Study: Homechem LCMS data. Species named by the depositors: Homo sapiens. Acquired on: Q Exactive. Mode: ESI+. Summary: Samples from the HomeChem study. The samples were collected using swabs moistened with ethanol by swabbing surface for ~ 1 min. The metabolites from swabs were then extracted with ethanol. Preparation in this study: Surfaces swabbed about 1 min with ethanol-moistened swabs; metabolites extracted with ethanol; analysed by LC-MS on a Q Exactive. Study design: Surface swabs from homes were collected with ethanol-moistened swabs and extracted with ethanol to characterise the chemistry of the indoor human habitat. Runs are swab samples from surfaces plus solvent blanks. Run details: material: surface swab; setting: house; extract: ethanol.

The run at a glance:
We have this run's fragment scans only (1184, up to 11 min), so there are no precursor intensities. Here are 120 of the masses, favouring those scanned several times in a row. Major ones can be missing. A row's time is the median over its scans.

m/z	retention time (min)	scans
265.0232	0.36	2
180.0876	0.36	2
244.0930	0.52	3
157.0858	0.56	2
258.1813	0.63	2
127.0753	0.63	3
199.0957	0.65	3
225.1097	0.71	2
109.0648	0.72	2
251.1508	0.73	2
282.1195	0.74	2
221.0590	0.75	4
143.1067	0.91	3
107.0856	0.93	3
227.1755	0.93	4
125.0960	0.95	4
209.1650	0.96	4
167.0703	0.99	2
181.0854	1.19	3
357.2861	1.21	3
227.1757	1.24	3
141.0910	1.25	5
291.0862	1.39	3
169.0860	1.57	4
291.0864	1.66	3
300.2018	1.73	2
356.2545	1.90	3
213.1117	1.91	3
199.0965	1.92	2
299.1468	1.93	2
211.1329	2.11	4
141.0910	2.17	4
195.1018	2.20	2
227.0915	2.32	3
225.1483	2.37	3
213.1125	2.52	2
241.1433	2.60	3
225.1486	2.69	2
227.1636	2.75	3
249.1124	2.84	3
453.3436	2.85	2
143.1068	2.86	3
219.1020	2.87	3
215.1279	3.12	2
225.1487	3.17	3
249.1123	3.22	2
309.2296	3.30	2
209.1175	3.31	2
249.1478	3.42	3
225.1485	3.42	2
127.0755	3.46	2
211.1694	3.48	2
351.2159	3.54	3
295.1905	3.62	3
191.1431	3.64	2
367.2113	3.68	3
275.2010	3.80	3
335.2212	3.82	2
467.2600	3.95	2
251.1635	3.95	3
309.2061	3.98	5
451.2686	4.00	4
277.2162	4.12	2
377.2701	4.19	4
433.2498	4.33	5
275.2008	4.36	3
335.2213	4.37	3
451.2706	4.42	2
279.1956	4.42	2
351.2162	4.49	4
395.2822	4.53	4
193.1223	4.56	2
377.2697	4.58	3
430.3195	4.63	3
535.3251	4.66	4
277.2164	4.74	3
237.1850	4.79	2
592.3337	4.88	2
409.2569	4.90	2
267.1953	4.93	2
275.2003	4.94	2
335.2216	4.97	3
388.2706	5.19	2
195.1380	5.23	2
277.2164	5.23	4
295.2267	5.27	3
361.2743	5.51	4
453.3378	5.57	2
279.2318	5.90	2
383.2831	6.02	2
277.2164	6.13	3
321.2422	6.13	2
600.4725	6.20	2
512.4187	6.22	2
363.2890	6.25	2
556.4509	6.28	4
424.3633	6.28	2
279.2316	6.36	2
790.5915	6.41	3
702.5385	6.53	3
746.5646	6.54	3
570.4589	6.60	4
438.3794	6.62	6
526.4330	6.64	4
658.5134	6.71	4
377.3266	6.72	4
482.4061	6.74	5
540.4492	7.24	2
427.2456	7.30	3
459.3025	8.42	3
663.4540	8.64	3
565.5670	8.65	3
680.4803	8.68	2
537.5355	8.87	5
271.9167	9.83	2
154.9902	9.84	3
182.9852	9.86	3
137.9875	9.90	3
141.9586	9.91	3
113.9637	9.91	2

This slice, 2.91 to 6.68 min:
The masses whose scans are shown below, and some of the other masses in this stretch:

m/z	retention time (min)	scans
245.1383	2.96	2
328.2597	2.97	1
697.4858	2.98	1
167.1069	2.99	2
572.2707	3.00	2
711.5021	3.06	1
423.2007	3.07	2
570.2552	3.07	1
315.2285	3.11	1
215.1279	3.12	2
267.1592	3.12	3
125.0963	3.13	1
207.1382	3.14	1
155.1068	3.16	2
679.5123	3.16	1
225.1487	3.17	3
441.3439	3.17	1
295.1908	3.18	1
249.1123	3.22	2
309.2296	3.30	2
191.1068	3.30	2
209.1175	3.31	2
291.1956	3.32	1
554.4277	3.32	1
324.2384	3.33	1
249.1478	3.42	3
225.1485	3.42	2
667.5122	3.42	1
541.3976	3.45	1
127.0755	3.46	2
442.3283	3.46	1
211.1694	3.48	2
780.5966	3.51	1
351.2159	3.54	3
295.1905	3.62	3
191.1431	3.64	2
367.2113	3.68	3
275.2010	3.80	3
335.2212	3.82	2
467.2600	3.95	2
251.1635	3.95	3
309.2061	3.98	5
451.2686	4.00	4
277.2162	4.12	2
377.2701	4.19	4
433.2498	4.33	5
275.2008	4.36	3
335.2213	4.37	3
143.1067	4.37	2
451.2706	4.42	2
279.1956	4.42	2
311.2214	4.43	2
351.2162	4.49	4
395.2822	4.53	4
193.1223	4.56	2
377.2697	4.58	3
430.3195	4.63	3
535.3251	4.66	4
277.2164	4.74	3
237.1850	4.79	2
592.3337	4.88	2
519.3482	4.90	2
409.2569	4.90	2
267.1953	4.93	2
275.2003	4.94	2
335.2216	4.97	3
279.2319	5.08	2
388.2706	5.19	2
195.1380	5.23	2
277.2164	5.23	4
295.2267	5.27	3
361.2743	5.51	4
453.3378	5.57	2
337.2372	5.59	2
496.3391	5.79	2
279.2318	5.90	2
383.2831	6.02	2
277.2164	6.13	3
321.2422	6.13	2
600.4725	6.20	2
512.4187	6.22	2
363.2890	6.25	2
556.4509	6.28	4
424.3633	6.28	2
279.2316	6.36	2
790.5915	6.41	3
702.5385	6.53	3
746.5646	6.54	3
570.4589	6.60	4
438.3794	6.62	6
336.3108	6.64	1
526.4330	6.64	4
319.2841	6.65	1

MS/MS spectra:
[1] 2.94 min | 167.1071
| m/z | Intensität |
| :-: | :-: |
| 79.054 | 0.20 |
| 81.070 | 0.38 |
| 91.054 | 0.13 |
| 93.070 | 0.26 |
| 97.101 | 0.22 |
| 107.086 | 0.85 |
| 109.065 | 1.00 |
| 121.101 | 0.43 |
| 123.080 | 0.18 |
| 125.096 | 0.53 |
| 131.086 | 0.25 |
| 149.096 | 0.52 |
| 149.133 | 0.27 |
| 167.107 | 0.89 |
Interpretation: Ion formula C10H15O2+; adduct and structure open.
Peaks: m/z 79.054 C6H7+ loss of C4H8O2; m/z 81.070 C6H9+ loss of C4H6O2; m/z 91.054 C7H7+ loss of C3H8O2; m/z 93.070 C7H9+ loss of C3H6O2; m/z 97.101 C7H13+ loss of C3H2O2; m/z 107.086 C8H11+ loss of C2H4O2; m/z 109.065 C7H9O+ loss of C3H6O; m/z 121.101 C9H13+ loss of CH2O2; m/z 123.080 C8H11O+ loss of C2H4O; m/z 125.096 C8H13O+ loss of C2H2O; m/z 131.086 C10H11+ loss of 2 H2O; m/z 149.096 C10H13O+ loss of H2O; m/z 167.107 C10H15O2+ (precursor)

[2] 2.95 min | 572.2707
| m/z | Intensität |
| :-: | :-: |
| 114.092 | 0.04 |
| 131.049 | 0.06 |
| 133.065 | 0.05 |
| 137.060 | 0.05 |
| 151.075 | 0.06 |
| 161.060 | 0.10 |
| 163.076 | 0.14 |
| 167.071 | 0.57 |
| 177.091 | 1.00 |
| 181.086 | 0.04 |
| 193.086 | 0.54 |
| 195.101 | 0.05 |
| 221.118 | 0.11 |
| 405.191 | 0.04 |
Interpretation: C27H42NO12+; most likely C27H38O12 as [M+NH4]+. No structure assigned.
Peaks: m/z 131.049 C9H7O+; m/z 133.065 C9H9O+; m/z 137.060 C8H9O2+; m/z 151.075 C9H11O2+; m/z 161.060 C10H9O2+; m/z 163.076 C10H11O2+; m/z 167.071 C9H11O3+; m/z 177.091 C11H13O2+; m/z 181.086 C10H13O3+; m/z 193.086 C11H13O3+; m/z 195.101 C11H15O3+; m/z 221.118 C13H17O3+; m/z 405.191 C22H29O7+

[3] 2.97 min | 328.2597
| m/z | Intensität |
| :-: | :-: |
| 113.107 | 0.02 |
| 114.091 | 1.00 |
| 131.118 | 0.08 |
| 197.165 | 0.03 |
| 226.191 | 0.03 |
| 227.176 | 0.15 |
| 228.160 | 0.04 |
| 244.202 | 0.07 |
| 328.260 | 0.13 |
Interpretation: C17H34N3O3+; most likely C17H33N3O3 as [M+H]+. No structure assigned. Likely class: Fatty Acyls.
Possible structures for C17H33N3O3 [M+H]+ (probability): CCCCC(=O)NCCCCCC(=O)NCCCCCC(N)=O (in silico): 0.15; not listed: 0.85
Peaks: m/z 114.091 C6H12NO+; m/z 131.118 C6H15N2O+; m/z 227.176 C12H23N2O2+; m/z 228.160 C12H22NO3+; m/z 244.202 C12H26N3O2+ loss of C5H8O; m/z 328.260 C17H34N3O3+ (precursor)

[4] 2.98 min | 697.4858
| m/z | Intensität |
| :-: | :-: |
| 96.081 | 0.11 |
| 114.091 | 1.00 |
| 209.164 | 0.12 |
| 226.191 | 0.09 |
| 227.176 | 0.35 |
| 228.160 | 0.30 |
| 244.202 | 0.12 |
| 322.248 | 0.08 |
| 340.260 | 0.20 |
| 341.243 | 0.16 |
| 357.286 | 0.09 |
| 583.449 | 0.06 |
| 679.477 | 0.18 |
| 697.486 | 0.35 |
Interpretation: C35H65N6O8+; most likely C35H64N6O8 as [M+H]+. No structure assigned.
Possible structures for C35H64N6O8 [M+H]+ (probability): NC(=O)CCCCCNC(=O)CCCCCNC(=O)CCCCCNC(=O)CCCCCNC(=O)CCCCCNC(=O)CCCC(=O)O (in silico): 0.10; not listed: 0.90
Peaks: m/z 96.081 C6H10N+; m/z 114.091 C6H12NO+; m/z 209.164 C12H21N2O+; m/z 226.191 C12H24N3O+; m/z 227.176 C12H23N2O2+; m/z 228.160 C12H22NO3+; m/z 244.202 C12H26N3O2+; m/z 322.248 C18H32N3O2+; m/z 340.260 C18H34N3O3+; m/z 341.243 C18H33N2O4+; m/z 357.286 C18H37N4O3+; m/z 679.477 C35H63N6O7+ loss of H2O; m/z 697.486 C35H65N6O8+ (precursor)

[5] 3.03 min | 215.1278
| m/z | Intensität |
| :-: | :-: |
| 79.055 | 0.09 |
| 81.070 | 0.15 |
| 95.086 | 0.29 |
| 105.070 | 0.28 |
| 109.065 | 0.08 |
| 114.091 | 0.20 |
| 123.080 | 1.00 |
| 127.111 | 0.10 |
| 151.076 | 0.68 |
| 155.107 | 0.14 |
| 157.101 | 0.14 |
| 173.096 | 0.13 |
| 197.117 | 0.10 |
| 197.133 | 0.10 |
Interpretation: C11H19O4+; most likely C11H18O4 as [M+H]+. No structure assigned.
Peaks: m/z 79.055 C6H7+; m/z 81.070 C6H9+; m/z 95.086 C7H11+; m/z 105.070 C8H9+; m/z 109.065 C7H9O+; m/z 123.080 C8H11O+ loss of C3H8O3; m/z 127.111 C8H15O+ loss of C3H4O3; m/z 151.076 C9H11O2+; m/z 155.107 C9H15O2+ loss of C2H4O2; m/z 197.117 C11H17O3+ loss of H2O

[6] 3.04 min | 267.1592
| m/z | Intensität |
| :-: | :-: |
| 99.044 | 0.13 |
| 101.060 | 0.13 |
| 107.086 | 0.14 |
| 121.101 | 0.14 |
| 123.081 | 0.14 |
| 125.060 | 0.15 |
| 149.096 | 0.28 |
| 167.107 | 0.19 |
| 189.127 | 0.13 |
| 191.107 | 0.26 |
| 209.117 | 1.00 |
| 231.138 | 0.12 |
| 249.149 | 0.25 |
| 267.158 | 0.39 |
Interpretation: Ion formula C15H23O4+; adduct and structure open.
Peaks: m/z 99.044 C5H7O2+; m/z 101.060 C5H9O2+; m/z 107.086 C8H11+; m/z 121.101 C9H13+; m/z 123.081 C8H11O+; m/z 125.060 C7H9O2+; m/z 149.096 C10H13O+; m/z 167.107 C10H15O2+; m/z 189.127 C13H17O+ loss of C2H6O3; m/z 191.107 C12H15O2+ loss of C3H8O2; m/z 209.117 C12H17O3+ loss of C3H6O; m/z 231.138 C15H19O2+ loss of 2 H2O; m/z 249.149 C15H21O3+ loss of H2O; m/z 267.158 C15H23O4+ (precursor)

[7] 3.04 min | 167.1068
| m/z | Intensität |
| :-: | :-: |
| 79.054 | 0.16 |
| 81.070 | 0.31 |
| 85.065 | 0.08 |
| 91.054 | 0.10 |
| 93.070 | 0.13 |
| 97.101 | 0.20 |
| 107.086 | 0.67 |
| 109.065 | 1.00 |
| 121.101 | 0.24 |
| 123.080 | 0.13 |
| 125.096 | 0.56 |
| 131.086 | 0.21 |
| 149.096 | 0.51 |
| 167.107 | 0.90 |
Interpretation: Ion formula C10H15O2+; adduct and structure open.
Peaks: m/z 79.054 C6H7+ loss of C4H8O2; m/z 81.070 C6H9+ loss of C4H6O2; m/z 85.065 C5H9O+ loss of C5H6O; m/z 91.054 C7H7+ loss of C3H8O2; m/z 93.070 C7H9+ loss of C3H6O2; m/z 97.101 C7H13+ loss of C3H2O2; m/z 107.086 C8H11+ loss of C2H4O2; m/z 109.065 C7H9O+ loss of C3H6O; m/z 121.101 C9H13+ loss of CH2O2; m/z 123.080 C8H11O+ loss of C2H4O; m/z 125.096 C8H13O+ loss of C2H2O; m/z 131.086 C10H11+ loss of 2 H2O; m/z 149.096 C10H13O+ loss of H2O; m/z 167.107 C10H15O2+ (precursor)

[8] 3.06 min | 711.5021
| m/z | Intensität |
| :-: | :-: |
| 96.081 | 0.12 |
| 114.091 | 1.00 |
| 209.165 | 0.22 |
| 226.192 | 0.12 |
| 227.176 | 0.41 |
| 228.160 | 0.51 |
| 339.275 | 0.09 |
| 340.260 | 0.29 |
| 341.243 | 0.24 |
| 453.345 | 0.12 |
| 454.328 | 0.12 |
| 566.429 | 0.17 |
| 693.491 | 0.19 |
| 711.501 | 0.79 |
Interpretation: Ion formula probably C36H67N6O8+.
Possible structures for C36H66N6O8 [M+H]+ (probability): NC(=O)CCCCCNC(=O)CCCCCNC(=O)CCCCCNC(=O)CCCCCNC(=O)CCCCCNC(=O)CCCCC(=O)O (in silico): 0.10; not listed: 0.90
Peaks: m/z 96.081 C6H10N+; m/z 114.091 C6H12NO+; m/z 209.165 C12H21N2O+; m/z 226.192 C12H24N3O+; m/z 227.176 C12H23N2O2+; m/z 228.160 C12H22NO3+; m/z 339.275 C18H35N4O2+; m/z 340.260 C18H34N3O3+; m/z 341.243 C18H33N2O4+; m/z 453.345 C24H45N4O4+; m/z 454.328 C24H44N3O5+; m/z 566.429 C30H56N5O5+; m/z 693.491 C36H65N6O7+ loss of H2O; m/z 711.501 C36H67N6O8+ (precursor)

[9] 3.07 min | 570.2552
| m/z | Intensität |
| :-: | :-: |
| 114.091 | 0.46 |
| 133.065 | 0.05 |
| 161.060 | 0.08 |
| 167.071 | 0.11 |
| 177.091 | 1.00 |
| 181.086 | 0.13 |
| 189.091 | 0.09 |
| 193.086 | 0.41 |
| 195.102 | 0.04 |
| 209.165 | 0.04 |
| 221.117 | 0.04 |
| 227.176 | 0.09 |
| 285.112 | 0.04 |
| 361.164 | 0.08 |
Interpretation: Ion formula C27H40NO12+; adduct and structure open. Likely class: 2-arylbenzofuran flavonoids.
Peaks: m/z 133.065 C9H9O+; m/z 161.060 C10H9O2+; m/z 167.071 C9H11O3+; m/z 177.091 C11H13O2+; m/z 181.086 C10H13O3+; m/z 189.091 C12H13O2+; m/z 193.086 C11H13O3+; m/z 195.102 C11H15O3+; m/z 221.117 C13H17O3+; m/z 285.112 C17H17O4+; m/z 361.164 C20H25O6+

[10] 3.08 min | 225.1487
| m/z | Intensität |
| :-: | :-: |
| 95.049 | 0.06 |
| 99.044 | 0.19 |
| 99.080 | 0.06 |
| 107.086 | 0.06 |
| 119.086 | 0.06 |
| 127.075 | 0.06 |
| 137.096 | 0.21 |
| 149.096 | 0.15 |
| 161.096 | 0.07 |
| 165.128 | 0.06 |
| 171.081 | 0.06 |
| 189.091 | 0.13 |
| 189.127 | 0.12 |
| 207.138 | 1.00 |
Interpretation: C13H21O3+; most likely C13H20O3 as [M+H]+. No structure assigned.
Peaks: m/z 95.049 C6H7O+; m/z 99.044 C5H7O2+; m/z 99.080 C6H11O+; m/z 107.086 C8H11+; m/z 119.086 C9H11+; m/z 127.075 C7H11O2+ loss of C6H10O; m/z 137.096 C9H13O+ loss of C4H8O2; m/z 149.096 C10H13O+ loss of C3H8O2; m/z 161.096 C11H13O+; m/z 165.128 C11H17O+ loss of C2H4O2; m/z 189.127 C13H17O+ loss of 2 H2O; m/z 207.138 C13H19O2+ loss of H2O

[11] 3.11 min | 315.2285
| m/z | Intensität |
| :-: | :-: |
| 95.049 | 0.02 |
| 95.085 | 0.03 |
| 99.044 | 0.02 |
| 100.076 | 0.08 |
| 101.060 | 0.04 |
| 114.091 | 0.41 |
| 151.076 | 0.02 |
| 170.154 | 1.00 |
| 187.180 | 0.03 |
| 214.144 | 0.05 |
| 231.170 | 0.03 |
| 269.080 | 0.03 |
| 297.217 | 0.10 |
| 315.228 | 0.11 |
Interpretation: C16H31N2O4+; most likely C16H30N2O4 as [M+H]+. No structure assigned. Likely class: Fatty Acyls.
Peaks: m/z 100.076 C5H10NO+; m/z 114.091 C6H12NO+; m/z 170.154 C10H20NO+; m/z 214.144 C11H20NO3+; m/z 297.217 C16H29N2O3+ loss of H2O; m/z 315.228 C16H31N2O4+ (precursor)

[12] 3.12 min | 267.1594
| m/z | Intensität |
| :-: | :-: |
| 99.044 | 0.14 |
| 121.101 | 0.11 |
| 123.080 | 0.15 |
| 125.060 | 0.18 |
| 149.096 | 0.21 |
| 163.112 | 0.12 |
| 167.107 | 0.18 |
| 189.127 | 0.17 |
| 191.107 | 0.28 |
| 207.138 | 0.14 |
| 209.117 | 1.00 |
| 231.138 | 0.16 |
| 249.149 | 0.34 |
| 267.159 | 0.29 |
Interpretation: Ion formula C15H23O4+; adduct and structure open.
Peaks: m/z 99.044 C5H7O2+; m/z 121.101 C9H13+; m/z 123.080 C8H11O+; m/z 125.060 C7H9O2+; m/z 149.096 C10H13O+; m/z 163.112 C11H15O+; m/z 167.107 C10H15O2+; m/z 189.127 C13H17O+ loss of C2H6O3; m/z 191.107 C12H15O2+ loss of C3H8O2; m/z 207.138 C13H19O2+ loss of C2H4O2; m/z 209.117 C12H17O3+ loss of C3H6O; m/z 231.138 C15H19O2+ loss of 2 H2O; m/z 249.149 C15H21O3+ loss of H2O; m/z 267.159 C15H23O4+ (precursor)

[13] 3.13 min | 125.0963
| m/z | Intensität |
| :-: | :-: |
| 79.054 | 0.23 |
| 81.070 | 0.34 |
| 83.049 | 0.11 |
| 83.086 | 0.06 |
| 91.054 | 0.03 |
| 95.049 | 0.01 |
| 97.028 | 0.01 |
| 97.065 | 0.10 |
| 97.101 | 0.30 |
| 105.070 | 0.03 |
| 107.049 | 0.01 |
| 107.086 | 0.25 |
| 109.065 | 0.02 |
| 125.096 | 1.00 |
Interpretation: Ion formula C8H13O+; adduct and structure open. Possibly formed in the source.
Peaks: m/z 79.054 C6H7+ loss of C2H6O; m/z 81.070 C6H9+ loss of C2H4O; m/z 83.049 C5H7O+ loss of C3H6; m/z 83.086 C6H11+ loss of C2H2O; m/z 91.054 C7H7+; m/z 97.065 C6H9O+ loss of C2H4; m/z 97.101 C7H13+ loss of CO; m/z 107.086 C8H11+ loss of H2O; m/z 109.065 C7H9O+ loss of CH4; m/z 125.096 C8H13O+ (precursor)

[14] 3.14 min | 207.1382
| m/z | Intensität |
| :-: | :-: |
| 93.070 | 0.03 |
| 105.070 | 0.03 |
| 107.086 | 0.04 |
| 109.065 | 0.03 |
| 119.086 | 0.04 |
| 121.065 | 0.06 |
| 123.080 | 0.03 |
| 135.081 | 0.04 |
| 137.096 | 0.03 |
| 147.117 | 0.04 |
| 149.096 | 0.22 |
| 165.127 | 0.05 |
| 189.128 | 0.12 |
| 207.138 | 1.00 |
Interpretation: Appears at about the same time as scan 10, and the two masses fit one molecule, C13H20O3, as [M+H]+ there and [M+H-H2O]+ here. So this ion is probably C13H19O2+.
Peaks: m/z 93.070 C7H9+; m/z 105.070 C8H9+; m/z 107.086 C8H11+; m/z 109.065 C7H9O+ loss of C6H10O; m/z 119.086 C9H11+ loss of C4H8O2; m/z 121.065 C8H9O+ loss of C5H10O; m/z 123.080 C8H11O+ loss of C5H8O; m/z 135.081 C9H11O+ loss of C4H8O; m/z 137.096 C9H13O+ loss of C4H6O; m/z 147.117 C11H15+ loss of C2H4O2; m/z 149.096 C10H13O+ loss of C3H6O; m/z 165.127 C11H17O+ loss of C2H2O; m/z 189.128 C13H17O+ loss of H2O; m/z 207.138 C13H19O2+ (precursor)

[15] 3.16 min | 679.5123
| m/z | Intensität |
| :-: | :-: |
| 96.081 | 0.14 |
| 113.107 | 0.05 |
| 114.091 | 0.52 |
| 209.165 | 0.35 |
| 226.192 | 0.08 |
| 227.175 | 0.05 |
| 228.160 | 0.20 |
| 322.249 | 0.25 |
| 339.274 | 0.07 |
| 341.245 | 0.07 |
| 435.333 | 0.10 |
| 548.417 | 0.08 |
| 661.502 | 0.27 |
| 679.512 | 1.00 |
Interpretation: Ion formula probably C36H67N6O6+. A better scan would help confirm this.
Peaks: m/z 96.081 C6H10N+; m/z 113.107 C6H13N2+; m/z 114.091 C6H12NO+; m/z 209.165 C12H21N2O+; m/z 226.192 C12H24N3O+; m/z 227.175 C12H23N2O2+; m/z 228.160 C12H22NO3+; m/z 322.249 C18H32N3O2+; m/z 339.274 C18H35N4O2+; m/z 341.245 C19H29N6+; m/z 435.333 C24H43N4O3+; m/z 548.417 C30H54N5O4+; m/z 661.502 C36H65N6O5+ loss of H2O; m/z 679.512 C36H67N6O6+ (precursor)

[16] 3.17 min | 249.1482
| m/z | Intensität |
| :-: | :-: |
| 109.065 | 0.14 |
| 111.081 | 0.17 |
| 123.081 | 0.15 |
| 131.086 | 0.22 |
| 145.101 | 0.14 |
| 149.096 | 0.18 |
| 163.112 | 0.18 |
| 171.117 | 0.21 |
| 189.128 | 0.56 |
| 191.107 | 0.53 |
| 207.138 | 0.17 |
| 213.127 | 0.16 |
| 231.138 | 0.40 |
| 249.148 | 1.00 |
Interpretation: Ion formula C15H21O3+; adduct and structure open.
Peaks: m/z 109.065 C7H9O+; m/z 111.081 C7H11O+; m/z 123.081 C8H11O+; m/z 131.086 C10H11+; m/z 145.101 C11H13+; m/z 149.096 C10H13O+; m/z 163.112 C11H15O+ loss of C4H6O2; m/z 171.117 C13H15+ loss of C2H6O3; m/z 189.128 C13H17O+ loss of C2H4O2; m/z 191.107 C12H15O2+ loss of C3H6O; m/z 207.138 C13H19O2+ loss of C2H2O; m/z 213.127 C15H17O+ loss of 2 H2O; m/z 231.138 C15H19O2+ loss of H2O; m/z 249.148 C15H21O3+ (precursor)

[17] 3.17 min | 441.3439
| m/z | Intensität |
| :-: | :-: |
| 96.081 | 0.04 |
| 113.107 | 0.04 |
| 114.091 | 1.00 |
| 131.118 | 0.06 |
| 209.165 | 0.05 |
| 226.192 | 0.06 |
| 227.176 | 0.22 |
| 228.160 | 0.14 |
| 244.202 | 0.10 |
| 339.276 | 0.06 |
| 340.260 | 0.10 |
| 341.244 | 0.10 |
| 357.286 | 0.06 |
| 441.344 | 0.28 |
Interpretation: Ion formula probably C23H45N4O4+.
Peaks: m/z 96.081 C6H10N+; m/z 114.091 C6H12NO+; m/z 131.118 C6H15N2O+; m/z 209.165 C12H21N2O+; m/z 226.192 C12H24N3O+; m/z 227.176 C12H23N2O2+; m/z 228.160 C12H22NO3+; m/z 244.202 C12H26N3O2+; m/z 339.276 C18H35N4O2+; m/z 340.260 C18H34N3O3+; m/z 341.244 C18H33N2O4+; m/z 357.286 C18H37N4O3+ loss of C5H8O; m/z 441.344 C23H45N4O4+ (precursor)

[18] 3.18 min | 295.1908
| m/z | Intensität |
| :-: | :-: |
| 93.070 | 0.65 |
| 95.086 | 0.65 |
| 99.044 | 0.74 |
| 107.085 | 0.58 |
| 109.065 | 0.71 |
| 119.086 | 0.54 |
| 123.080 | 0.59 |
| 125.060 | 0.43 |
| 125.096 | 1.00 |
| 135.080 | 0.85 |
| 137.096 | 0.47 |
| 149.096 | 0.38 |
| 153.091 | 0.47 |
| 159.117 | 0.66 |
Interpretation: C17H27O4+; most likely C17H26O4 as [M+H]+. No structure assigned.
Peaks: m/z 93.070 C7H9+; m/z 95.086 C7H11+; m/z 99.044 C5H7O2+; m/z 107.085 C8H11+; m/z 109.065 C7H9O+; m/z 119.086 C9H11+; m/z 123.080 C8H11O+; m/z 125.060 C7H9O2+; m/z 125.096 C8H13O+; m/z 135.080 C9H11O+; m/z 137.096 C9H13O+; m/z 149.096 C10H13O+; m/z 153.091 C9H13O2+; m/z 159.117 C12H15+

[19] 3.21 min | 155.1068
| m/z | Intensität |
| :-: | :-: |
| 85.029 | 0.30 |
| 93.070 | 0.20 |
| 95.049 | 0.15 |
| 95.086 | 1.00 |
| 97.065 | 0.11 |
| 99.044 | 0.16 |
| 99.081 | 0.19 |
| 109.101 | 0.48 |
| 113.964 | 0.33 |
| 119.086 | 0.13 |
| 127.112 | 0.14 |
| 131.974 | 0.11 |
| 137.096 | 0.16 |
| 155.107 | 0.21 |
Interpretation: C9H15O2+; most likely C9H14O2 as [M+H]+. No structure assigned.
Possible structures for C9H14O2 [M+H]+ (probability): 5-pent-1-enyloxolan-2-one, CCCC=CC1CCC(=O)O1: 0.14; 5-(3-methylbut-1-enyl)oxolan-2-one, CC(C)C=CC1CCC(=O)O1: 0.04; not listed: 0.82
Peaks: m/z 85.029 C4H5O2+ loss of C5H10; m/z 93.070 C7H9+ loss of C2H6O2; m/z 95.049 C6H7O+ loss of C3H8O; m/z 95.086 C7H11+ loss of C2H4O2; m/z 97.065 C6H9O+ loss of C3H6O; m/z 99.044 C5H7O2+ loss of C4H8; m/z 99.081 C6H11O+ loss of C3H4O; m/z 109.101 C8H13+ loss of CH2O2; m/z 119.086 C9H11+ loss of 2 H2O; m/z 127.112 C8H15O+ loss of CO; m/z 137.096 C9H13O+ loss of H2O; m/z 155.107 C9H15O2+ (precursor)

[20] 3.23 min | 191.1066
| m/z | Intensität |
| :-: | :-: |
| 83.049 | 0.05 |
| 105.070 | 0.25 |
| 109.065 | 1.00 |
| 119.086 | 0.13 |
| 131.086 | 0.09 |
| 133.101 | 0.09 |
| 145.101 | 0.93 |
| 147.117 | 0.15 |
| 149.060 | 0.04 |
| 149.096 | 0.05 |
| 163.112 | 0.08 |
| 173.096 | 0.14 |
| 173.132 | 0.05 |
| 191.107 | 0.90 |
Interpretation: Ion formula C12H15O2+; adduct and structure open.
Peaks: m/z 83.049 C5H7O+; m/z 105.070 C8H9+ loss of C4H6O2; m/z 109.065 C7H9O+ loss of C5H6O; m/z 119.086 C9H11+ loss of C3H4O2; m/z 131.086 C10H11+ loss of C2H4O2; m/z 133.101 C10H13+ loss of C2H2O2; m/z 145.101 C11H13+ loss of CH2O2; m/z 147.117 C11H15+ loss of CO2; m/z 149.060 C9H9O2+ loss of C3H6; m/z 149.096 C10H13O+ loss of C2H2O; m/z 163.112 C11H15O+ loss of CO; m/z 173.096 C12H13O+ loss of H2O; m/z 191.107 C12H15O2+ (precursor)

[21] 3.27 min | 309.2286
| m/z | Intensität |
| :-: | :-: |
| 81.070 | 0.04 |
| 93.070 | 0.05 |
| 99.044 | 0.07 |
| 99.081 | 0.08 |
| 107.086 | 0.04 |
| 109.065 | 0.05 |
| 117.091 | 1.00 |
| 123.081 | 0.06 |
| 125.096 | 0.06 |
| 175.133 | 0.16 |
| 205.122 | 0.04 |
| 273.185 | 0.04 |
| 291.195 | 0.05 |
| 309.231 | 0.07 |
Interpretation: C15H33O6+; most likely C15H32O6 as [M+H]+. No structure assigned. Likely class: Organooxygen compounds.
Possible structures for C15H32O6 [M+H]+ (probability): OCCCOCCCOCCCOCCCOCCCO: 0.09; PPG (5), CC(O)COC(C)COC(C)COC(C)COC(C)CO: 0.05; not listed: 0.86
Peaks: m/z 93.070 C7H9+; m/z 99.044 C5H7O2+; m/z 99.081 C6H11O+; m/z 109.065 C7H9O+; m/z 117.091 C6H13O2+; m/z 123.081 C8H11O+; m/z 125.096 C8H13O+; m/z 175.133 C9H19O3+

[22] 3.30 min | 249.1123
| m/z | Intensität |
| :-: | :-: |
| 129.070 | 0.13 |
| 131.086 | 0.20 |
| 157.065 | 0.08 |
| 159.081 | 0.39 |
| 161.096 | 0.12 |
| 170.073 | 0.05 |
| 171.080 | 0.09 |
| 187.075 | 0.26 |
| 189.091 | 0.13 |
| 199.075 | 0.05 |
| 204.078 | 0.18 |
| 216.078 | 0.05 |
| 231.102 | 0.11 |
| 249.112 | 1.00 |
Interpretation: Ion formula C14H17O4+; adduct and structure open.
Peaks: m/z 129.070 C10H9+; m/z 131.086 C10H11+; m/z 157.065 C11H9O+ loss of C3H8O3; m/z 159.081 C11H11O+ loss of C3H6O3; m/z 161.096 C11H13O+ loss of C3H4O3; m/z 170.073 C12H10O+•; m/z 171.080 C12H11O+ loss of C2H6O3; m/z 187.075 C12H11O2+ loss of C2H6O2; m/z 189.091 C12H13O2+ loss of C2H4O2; m/z 199.075 C13H11O2+; m/z 204.078 C12H12O3+•; m/z 216.078 C13H12O3+•; m/z 231.102 C14H15O3+ loss of H2O; m/z 249.112 C14H17O4+ (precursor)

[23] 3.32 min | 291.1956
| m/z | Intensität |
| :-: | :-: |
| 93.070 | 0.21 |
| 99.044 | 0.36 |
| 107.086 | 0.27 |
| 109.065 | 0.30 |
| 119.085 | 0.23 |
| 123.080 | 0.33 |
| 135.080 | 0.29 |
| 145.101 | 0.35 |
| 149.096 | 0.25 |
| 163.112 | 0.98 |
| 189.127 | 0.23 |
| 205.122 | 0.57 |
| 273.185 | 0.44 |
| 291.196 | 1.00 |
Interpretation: Ion formula C18H27O3+; adduct and structure open.
Peaks: m/z 93.070 C7H9+; m/z 99.044 C5H7O2+; m/z 107.086 C8H11+; m/z 109.065 C7H9O+; m/z 119.085 C9H11+; m/z 123.080 C8H11O+; m/z 135.080 C9H11O+; m/z 145.101 C11H13+; m/z 149.096 C10H13O+; m/z 163.112 C11H15O+; m/z 189.127 C13H17O+; m/z 205.122 C13H17O2+ loss of C5H10O; m/z 273.185 C18H25O2+ loss of H2O; m/z 291.196 C18H27O3+ (precursor)

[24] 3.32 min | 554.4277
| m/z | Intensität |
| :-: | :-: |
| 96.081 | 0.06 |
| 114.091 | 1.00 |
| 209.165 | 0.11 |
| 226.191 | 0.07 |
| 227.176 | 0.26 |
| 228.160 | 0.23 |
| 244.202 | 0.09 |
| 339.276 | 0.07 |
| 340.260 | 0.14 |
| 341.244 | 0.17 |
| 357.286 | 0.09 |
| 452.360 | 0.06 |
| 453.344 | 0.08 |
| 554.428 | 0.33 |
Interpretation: C29H56N5O5+; most likely C29H55N5O5 as [M+H]+. No structure assigned.
Peaks: m/z 96.081 C6H10N+; m/z 114.091 C6H12NO+; m/z 209.165 C12H21N2O+; m/z 226.191 C12H24N3O+; m/z 227.176 C12H23N2O2+; m/z 228.160 C12H22NO3+; m/z 244.202 C12H26N3O2+; m/z 339.276 C18H35N4O2+; m/z 340.260 C18H34N3O3+; m/z 341.244 C18H33N2O4+; m/z 357.286 C18H37N4O3+; m/z 452.360 C24H46N5O3+; m/z 453.344 C24H45N4O4+; m/z 554.428 C29H56N5O5+ (precursor)

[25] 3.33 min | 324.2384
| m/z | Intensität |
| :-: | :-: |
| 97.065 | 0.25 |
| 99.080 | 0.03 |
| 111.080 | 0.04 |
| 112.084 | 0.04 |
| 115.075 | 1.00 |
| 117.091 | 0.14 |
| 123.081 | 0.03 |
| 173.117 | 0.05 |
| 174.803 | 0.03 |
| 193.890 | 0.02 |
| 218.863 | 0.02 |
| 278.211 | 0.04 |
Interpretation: C15H34NO6+; most likely C15H30O6 as [M+NH4]+. No structure assigned.
Peaks: m/z 97.065 C6H9O+; m/z 111.080 C7H11O+; m/z 115.075 C6H11O2+; m/z 117.091 C6H13O2+; m/z 173.117 C9H17O3+

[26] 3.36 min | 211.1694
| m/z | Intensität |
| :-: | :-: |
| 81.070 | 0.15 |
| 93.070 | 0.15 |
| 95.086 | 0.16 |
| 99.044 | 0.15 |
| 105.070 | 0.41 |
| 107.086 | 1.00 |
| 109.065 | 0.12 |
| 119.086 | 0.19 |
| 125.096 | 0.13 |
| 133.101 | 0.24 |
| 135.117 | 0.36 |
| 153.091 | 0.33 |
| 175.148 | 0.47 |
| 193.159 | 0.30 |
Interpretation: C13H23O2+; most likely C13H22O2 as [M+H]+. No structure assigned.
Possible structures for C13H22O2 [M+H]+ (probability): CC(=O)CCC=C(C)CCC(=O)C(C)C (in silico): 0.09; C=C1CCC(O)C(C)(C)C1CCC(C)=O: 0.07; 4-(4-hydroxy-2,6,6-trimethylcyclohexen-1-yl)butan-2-one, CC(=O)CCC1=C(C)CC(O)CC1(C)C: 0.04; not listed: 0.80
Peaks: m/z 81.070 C6H9+; m/z 93.070 C7H9+; m/z 95.086 C7H11+; m/z 99.044 C5H7O2+; m/z 105.070 C8H9+; m/z 107.086 C8H11+; m/z 109.065 C7H9O+; m/z 125.096 C8H13O+ loss of C5H10O; m/z 133.101 C10H13+; m/z 135.117 C10H15+ loss of C3H8O2; m/z 153.091 C9H13O2+ loss of C4H10; m/z 175.148 C13H19+ loss of 2 H2O; m/z 193.159 C13H21O+ loss of H2O

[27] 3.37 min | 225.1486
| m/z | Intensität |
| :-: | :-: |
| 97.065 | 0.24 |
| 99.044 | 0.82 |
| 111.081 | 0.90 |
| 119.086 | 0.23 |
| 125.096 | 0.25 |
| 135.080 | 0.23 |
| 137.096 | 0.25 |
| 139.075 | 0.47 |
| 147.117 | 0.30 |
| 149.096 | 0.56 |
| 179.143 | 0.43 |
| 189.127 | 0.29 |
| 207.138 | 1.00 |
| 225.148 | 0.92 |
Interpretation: Level 3: related to the [M+H-H2O]+ ion of 2-(6-hydroxy-6-methyloctyl)-2H-furan-5-one, CCC(C)(O)CCCCCC1C=CC(=O)O1, with +O (+15.9949 Da). 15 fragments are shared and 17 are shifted. That gives C13H21O3+. The link is tentative.
Peaks: m/z 97.065 C6H9O+; m/z 99.044 C5H7O2+; m/z 111.081 C7H11O+; m/z 119.086 C9H11+; m/z 125.096 C8H13O+; m/z 135.080 C9H11O+ loss of C4H10O2; m/z 137.096 C9H13O+ loss of C4H8O2; m/z 139.075 C8H11O2+ loss of C5H10O; m/z 147.117 C11H15+ loss of C2H6O3; m/z 149.096 C10H13O+ loss of C3H8O2; m/z 179.143 C12H19O+ loss of CH2O2; m/z 189.127 C13H17O+ loss of 2 H2O; m/z 207.138 C13H19O2+ loss of H2O; m/z 225.148 C13H21O3+ (precursor)

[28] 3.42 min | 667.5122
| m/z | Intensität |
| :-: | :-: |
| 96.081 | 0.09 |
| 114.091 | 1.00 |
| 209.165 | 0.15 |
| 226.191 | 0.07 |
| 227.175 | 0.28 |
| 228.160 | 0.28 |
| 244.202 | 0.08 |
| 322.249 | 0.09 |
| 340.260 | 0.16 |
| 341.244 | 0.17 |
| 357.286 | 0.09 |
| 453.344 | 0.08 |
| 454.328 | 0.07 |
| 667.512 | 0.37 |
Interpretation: Ion formula probably C35H67N6O6+.
Possible structures for C35H66N6O6 [M+H]+ (probability): CCCCC(=O)NCCCCCC(=O)NCCCCCC(=O)NCCCCCC(=O)NCCCCCC(=O)NCCCCCC(N)=O (in silico): 0.12; not listed: 0.88
Peaks: m/z 96.081 C6H10N+; m/z 114.091 C6H12NO+; m/z 209.165 C12H21N2O+; m/z 226.191 C12H24N3O+; m/z 227.175 C12H23N2O2+; m/z 228.160 C12H22NO3+; m/z 244.202 C12H26N3O2+; m/z 322.249 C18H32N3O2+; m/z 340.260 C18H34N3O3+; m/z 357.286 C18H37N4O3+; m/z 453.344 C24H45N4O4+; m/z 454.328 C24H44N3O5+; m/z 667.512 C35H67N6O6+ (precursor)

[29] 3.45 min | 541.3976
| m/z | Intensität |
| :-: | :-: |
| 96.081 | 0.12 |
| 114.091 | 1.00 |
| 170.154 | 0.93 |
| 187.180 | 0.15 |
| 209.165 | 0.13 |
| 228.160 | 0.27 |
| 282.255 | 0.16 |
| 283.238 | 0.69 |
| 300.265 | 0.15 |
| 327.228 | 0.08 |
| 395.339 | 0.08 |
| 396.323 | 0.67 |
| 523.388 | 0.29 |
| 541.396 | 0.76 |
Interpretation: Ion formula probably C28H53N4O6+. A better scan would help confirm this.
Peaks: m/z 96.081 C6H10N+; m/z 114.091 C6H12NO+; m/z 170.154 C10H20NO+; m/z 187.180 C10H23N2O+; m/z 209.165 C12H21N2O+; m/z 228.160 C12H22NO3+; m/z 282.255 C16H32N3O+; m/z 283.238 C16H31N2O2+; m/z 300.265 C16H34N3O2+; m/z 327.228 C17H31N2O4+; m/z 395.339 C22H43N4O2+; m/z 396.323 C22H42N3O3+; m/z 541.396 C28H53N4O6+ (precursor)

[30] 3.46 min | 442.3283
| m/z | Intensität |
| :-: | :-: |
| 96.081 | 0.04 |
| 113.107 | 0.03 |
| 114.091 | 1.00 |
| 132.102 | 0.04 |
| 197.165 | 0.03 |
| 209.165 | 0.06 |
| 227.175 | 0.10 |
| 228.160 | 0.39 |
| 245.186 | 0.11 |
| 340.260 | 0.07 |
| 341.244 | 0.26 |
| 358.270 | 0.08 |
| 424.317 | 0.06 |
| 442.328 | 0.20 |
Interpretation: C23H44N3O5+; most likely C23H43N3O5 as [M+H]+. No structure assigned.
Peaks: m/z 96.081 C6H10N+; m/z 114.091 C6H12NO+; m/z 209.165 C12H21N2O+; m/z 227.175 C12H23N2O2+; m/z 228.160 C12H22NO3+; m/z 245.186 C12H25N2O3+; m/z 340.260 C18H34N3O3+; m/z 341.244 C18H33N2O4+; m/z 358.270 C18H36N3O4+ loss of C5H8O; m/z 424.317 C23H42N3O4+ loss of H2O; m/z 442.328 C23H44N3O5+ (precursor)

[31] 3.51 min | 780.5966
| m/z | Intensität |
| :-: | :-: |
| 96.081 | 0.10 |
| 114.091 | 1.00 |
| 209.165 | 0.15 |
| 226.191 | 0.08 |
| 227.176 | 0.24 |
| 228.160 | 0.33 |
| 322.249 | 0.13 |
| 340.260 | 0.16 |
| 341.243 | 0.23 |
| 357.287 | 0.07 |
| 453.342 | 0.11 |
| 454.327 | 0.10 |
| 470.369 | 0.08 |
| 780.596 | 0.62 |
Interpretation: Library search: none. No confident formula. Fragments with one fitting formula: 114.091 C6H12NO+, 96.081 C6H10N+.

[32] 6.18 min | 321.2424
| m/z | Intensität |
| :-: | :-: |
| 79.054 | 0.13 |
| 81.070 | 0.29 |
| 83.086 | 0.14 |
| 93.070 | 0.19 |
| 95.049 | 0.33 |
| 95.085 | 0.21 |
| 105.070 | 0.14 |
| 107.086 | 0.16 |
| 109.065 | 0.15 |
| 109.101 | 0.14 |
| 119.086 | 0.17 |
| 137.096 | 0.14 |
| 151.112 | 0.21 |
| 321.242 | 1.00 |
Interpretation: Ion formula C20H33O3+; adduct and structure open.
Peaks: m/z 79.054 C6H7+; m/z 81.070 C6H9+; m/z 83.086 C6H11+; m/z 93.070 C7H9+; m/z 95.049 C6H7O+; m/z 95.085 C7H11+; m/z 105.070 C8H9+; m/z 107.086 C8H11+; m/z 109.065 C7H9O+; m/z 109.101 C8H13+; m/z 119.086 C9H11+; m/z 137.096 C9H13O+; m/z 151.112 C10H15O+; m/z 321.242 C20H33O3+ (precursor)

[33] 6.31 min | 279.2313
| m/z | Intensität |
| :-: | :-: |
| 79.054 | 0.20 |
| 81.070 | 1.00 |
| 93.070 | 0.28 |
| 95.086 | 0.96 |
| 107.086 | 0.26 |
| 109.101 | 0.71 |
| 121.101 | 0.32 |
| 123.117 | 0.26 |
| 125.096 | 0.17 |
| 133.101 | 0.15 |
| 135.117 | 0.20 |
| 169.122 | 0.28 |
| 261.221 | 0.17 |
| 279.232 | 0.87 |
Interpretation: Ion formula C18H31O2+; adduct and structure open. Likely class: Fatty Acyls.
Peaks: m/z 79.054 C6H7+; m/z 81.070 C6H9+; m/z 93.070 C7H9+; m/z 95.086 C7H11+; m/z 107.086 C8H11+; m/z 109.101 C8H13+; m/z 121.101 C9H13+; m/z 123.117 C9H15+; m/z 125.096 C8H13O+; m/z 133.101 C10H13+; m/z 135.117 C10H15+; m/z 169.122 C10H17O2+; m/z 261.221 C18H29O+ loss of H2O; m/z 279.232 C18H31O2+ (precursor)

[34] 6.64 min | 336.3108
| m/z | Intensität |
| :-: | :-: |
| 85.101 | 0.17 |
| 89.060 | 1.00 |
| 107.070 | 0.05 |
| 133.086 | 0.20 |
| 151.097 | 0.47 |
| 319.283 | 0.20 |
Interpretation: [M+NH4]+ of C18H38O4; probably Triethylene Glycol Monododecyl Ether, CCCCCCCCCCCCOCCOCCOCCO or a near isomer. Likely class: Organooxygen compounds.
Peaks: m/z 85.101 C6H13+; m/z 107.070 C4H11O3+; m/z 151.097 C6H15O4+; m/z 319.283 C18H39O4+ loss of NH3

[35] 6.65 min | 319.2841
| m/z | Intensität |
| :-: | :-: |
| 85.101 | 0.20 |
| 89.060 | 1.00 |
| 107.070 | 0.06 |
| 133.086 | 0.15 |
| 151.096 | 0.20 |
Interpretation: Appears at about the same time as scan 34, and the two masses fit one molecule, C18H38O4, as [M+NH4]+ there and [M+H]+ here. Level 3: C18H38O4 | [M+H]+ | Triethylene Glycol Monododecyl Ether or isomer | CCCCCCCCCCCCOCCOCCOCCO Chain, branch and double-bond positions are not determined.
Peaks: m/z 85.101 C6H13+; m/z 107.070 C4H11O3+; m/z 151.096 C6H15O4+

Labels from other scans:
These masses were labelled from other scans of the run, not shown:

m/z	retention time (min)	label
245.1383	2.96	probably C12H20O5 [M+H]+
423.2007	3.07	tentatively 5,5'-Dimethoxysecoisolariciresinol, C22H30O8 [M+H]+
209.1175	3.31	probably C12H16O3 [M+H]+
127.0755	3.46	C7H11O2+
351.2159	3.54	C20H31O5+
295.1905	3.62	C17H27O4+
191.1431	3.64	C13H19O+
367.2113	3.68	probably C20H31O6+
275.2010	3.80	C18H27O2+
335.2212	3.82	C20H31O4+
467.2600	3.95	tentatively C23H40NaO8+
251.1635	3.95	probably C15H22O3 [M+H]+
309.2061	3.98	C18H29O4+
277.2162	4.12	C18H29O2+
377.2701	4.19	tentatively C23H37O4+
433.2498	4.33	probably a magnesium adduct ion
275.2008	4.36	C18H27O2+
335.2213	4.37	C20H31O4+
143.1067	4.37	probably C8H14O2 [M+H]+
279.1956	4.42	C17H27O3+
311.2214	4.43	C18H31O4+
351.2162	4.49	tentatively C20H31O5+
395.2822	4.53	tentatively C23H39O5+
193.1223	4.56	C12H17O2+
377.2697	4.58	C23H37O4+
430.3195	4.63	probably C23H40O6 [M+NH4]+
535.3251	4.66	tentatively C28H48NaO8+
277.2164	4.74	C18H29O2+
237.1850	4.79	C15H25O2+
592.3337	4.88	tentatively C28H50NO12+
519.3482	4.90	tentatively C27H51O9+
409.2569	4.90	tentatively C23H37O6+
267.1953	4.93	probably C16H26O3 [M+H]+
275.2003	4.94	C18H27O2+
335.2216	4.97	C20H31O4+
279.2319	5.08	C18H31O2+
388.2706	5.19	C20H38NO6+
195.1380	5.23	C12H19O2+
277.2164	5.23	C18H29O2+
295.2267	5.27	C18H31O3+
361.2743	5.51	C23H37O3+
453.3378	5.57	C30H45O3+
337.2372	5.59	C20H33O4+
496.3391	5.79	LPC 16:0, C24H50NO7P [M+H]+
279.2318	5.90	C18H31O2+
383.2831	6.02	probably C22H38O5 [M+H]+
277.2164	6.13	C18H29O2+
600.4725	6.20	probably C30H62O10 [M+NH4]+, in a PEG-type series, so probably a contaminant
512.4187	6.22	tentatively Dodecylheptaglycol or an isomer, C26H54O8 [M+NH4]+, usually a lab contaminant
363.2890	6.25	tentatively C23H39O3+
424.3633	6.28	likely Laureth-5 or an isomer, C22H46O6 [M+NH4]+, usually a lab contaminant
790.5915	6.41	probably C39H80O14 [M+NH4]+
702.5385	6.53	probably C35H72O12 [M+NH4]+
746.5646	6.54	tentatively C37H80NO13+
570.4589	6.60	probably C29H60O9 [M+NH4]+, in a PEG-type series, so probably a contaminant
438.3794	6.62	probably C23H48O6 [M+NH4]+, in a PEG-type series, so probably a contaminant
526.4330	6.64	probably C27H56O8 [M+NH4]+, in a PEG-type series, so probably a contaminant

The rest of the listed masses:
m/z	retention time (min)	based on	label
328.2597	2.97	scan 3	probably C17H33N3O3 [M+H]+
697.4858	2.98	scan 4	probably C35H64N6O8 [M+H]+
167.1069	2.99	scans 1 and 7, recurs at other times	C10H15O2+ (perhaps background, or a peak's tail)
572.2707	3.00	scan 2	probably C27H38O12 [M+NH4]+
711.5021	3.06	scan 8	tentatively C36H67N6O8+
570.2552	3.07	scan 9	C27H40NO12+
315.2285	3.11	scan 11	probably C16H30N2O4 [M+H]+
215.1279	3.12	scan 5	probably C11H18O4 [M+H]+
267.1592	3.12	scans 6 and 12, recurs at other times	C15H23O4+ (perhaps background, or a peak's tail)
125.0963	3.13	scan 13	C8H13O+
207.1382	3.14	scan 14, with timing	probably [M+H-H2O]+ of the molecule that gives 225.1487 (C13H20O3)
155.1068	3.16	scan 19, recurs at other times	probably C9H14O2 [M+H]+ (perhaps background, or a peak's tail)
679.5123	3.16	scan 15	tentatively C36H67N6O6+
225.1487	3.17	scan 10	probably C13H20O3 [M+H]+
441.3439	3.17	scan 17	tentatively C23H45N4O4+
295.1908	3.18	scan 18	probably C17H26O4 [M+H]+
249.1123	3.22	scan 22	C14H17O4+
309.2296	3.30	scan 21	probably C15H32O6 [M+H]+
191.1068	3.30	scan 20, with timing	probably [M+H-H2O]+ of the molecule that gives 209.1175 (C12H16O3)
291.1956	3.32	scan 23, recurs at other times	C18H27O3+ (perhaps background, or a peak's tail)
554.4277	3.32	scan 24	probably C29H55N5O5 [M+H]+
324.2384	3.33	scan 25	probably C15H30O6 [M+NH4]+
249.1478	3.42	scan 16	C15H21O3+
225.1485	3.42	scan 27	C13H21O3+
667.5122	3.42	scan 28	tentatively C35H67N6O6+
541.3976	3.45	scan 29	tentatively C28H53N4O6+
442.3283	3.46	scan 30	probably C23H43N3O5 [M+H]+
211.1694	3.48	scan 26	probably C13H22O2 [M+H]+
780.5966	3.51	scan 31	no label
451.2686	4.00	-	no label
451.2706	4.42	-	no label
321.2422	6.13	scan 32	C20H33O3+
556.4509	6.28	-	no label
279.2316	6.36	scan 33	C18H31O2+
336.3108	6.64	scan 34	likely Triethylene Glycol Monododecyl Ether or an isomer, C18H38O4 [M+NH4]+, usually a lab contaminant
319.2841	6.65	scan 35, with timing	probably [M+H]+ of the molecule that gives 336.3108 (likely Triethylene Glycol Monododecyl Ether or an isomer), usually a lab contaminant

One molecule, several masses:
- At 3.17 min, 2 masses probably come from one molecule, C13H20O3: 225.1487 [M+H]+ and 207.1382 [M+H-H2O]+.
- At 3.31 min, 2 masses probably come from one molecule, C12H16O3: 209.1175 [M+H]+ and 191.1068 [M+H-H2O]+.
- At 6.64 min, 2 masses probably come from one molecule, likely Triethylene Glycol Monododecyl Ether or an isomer (C18H38O4), usually a lab contaminant: 336.3108 [M+NH4]+ and 319.2841 [M+H]+.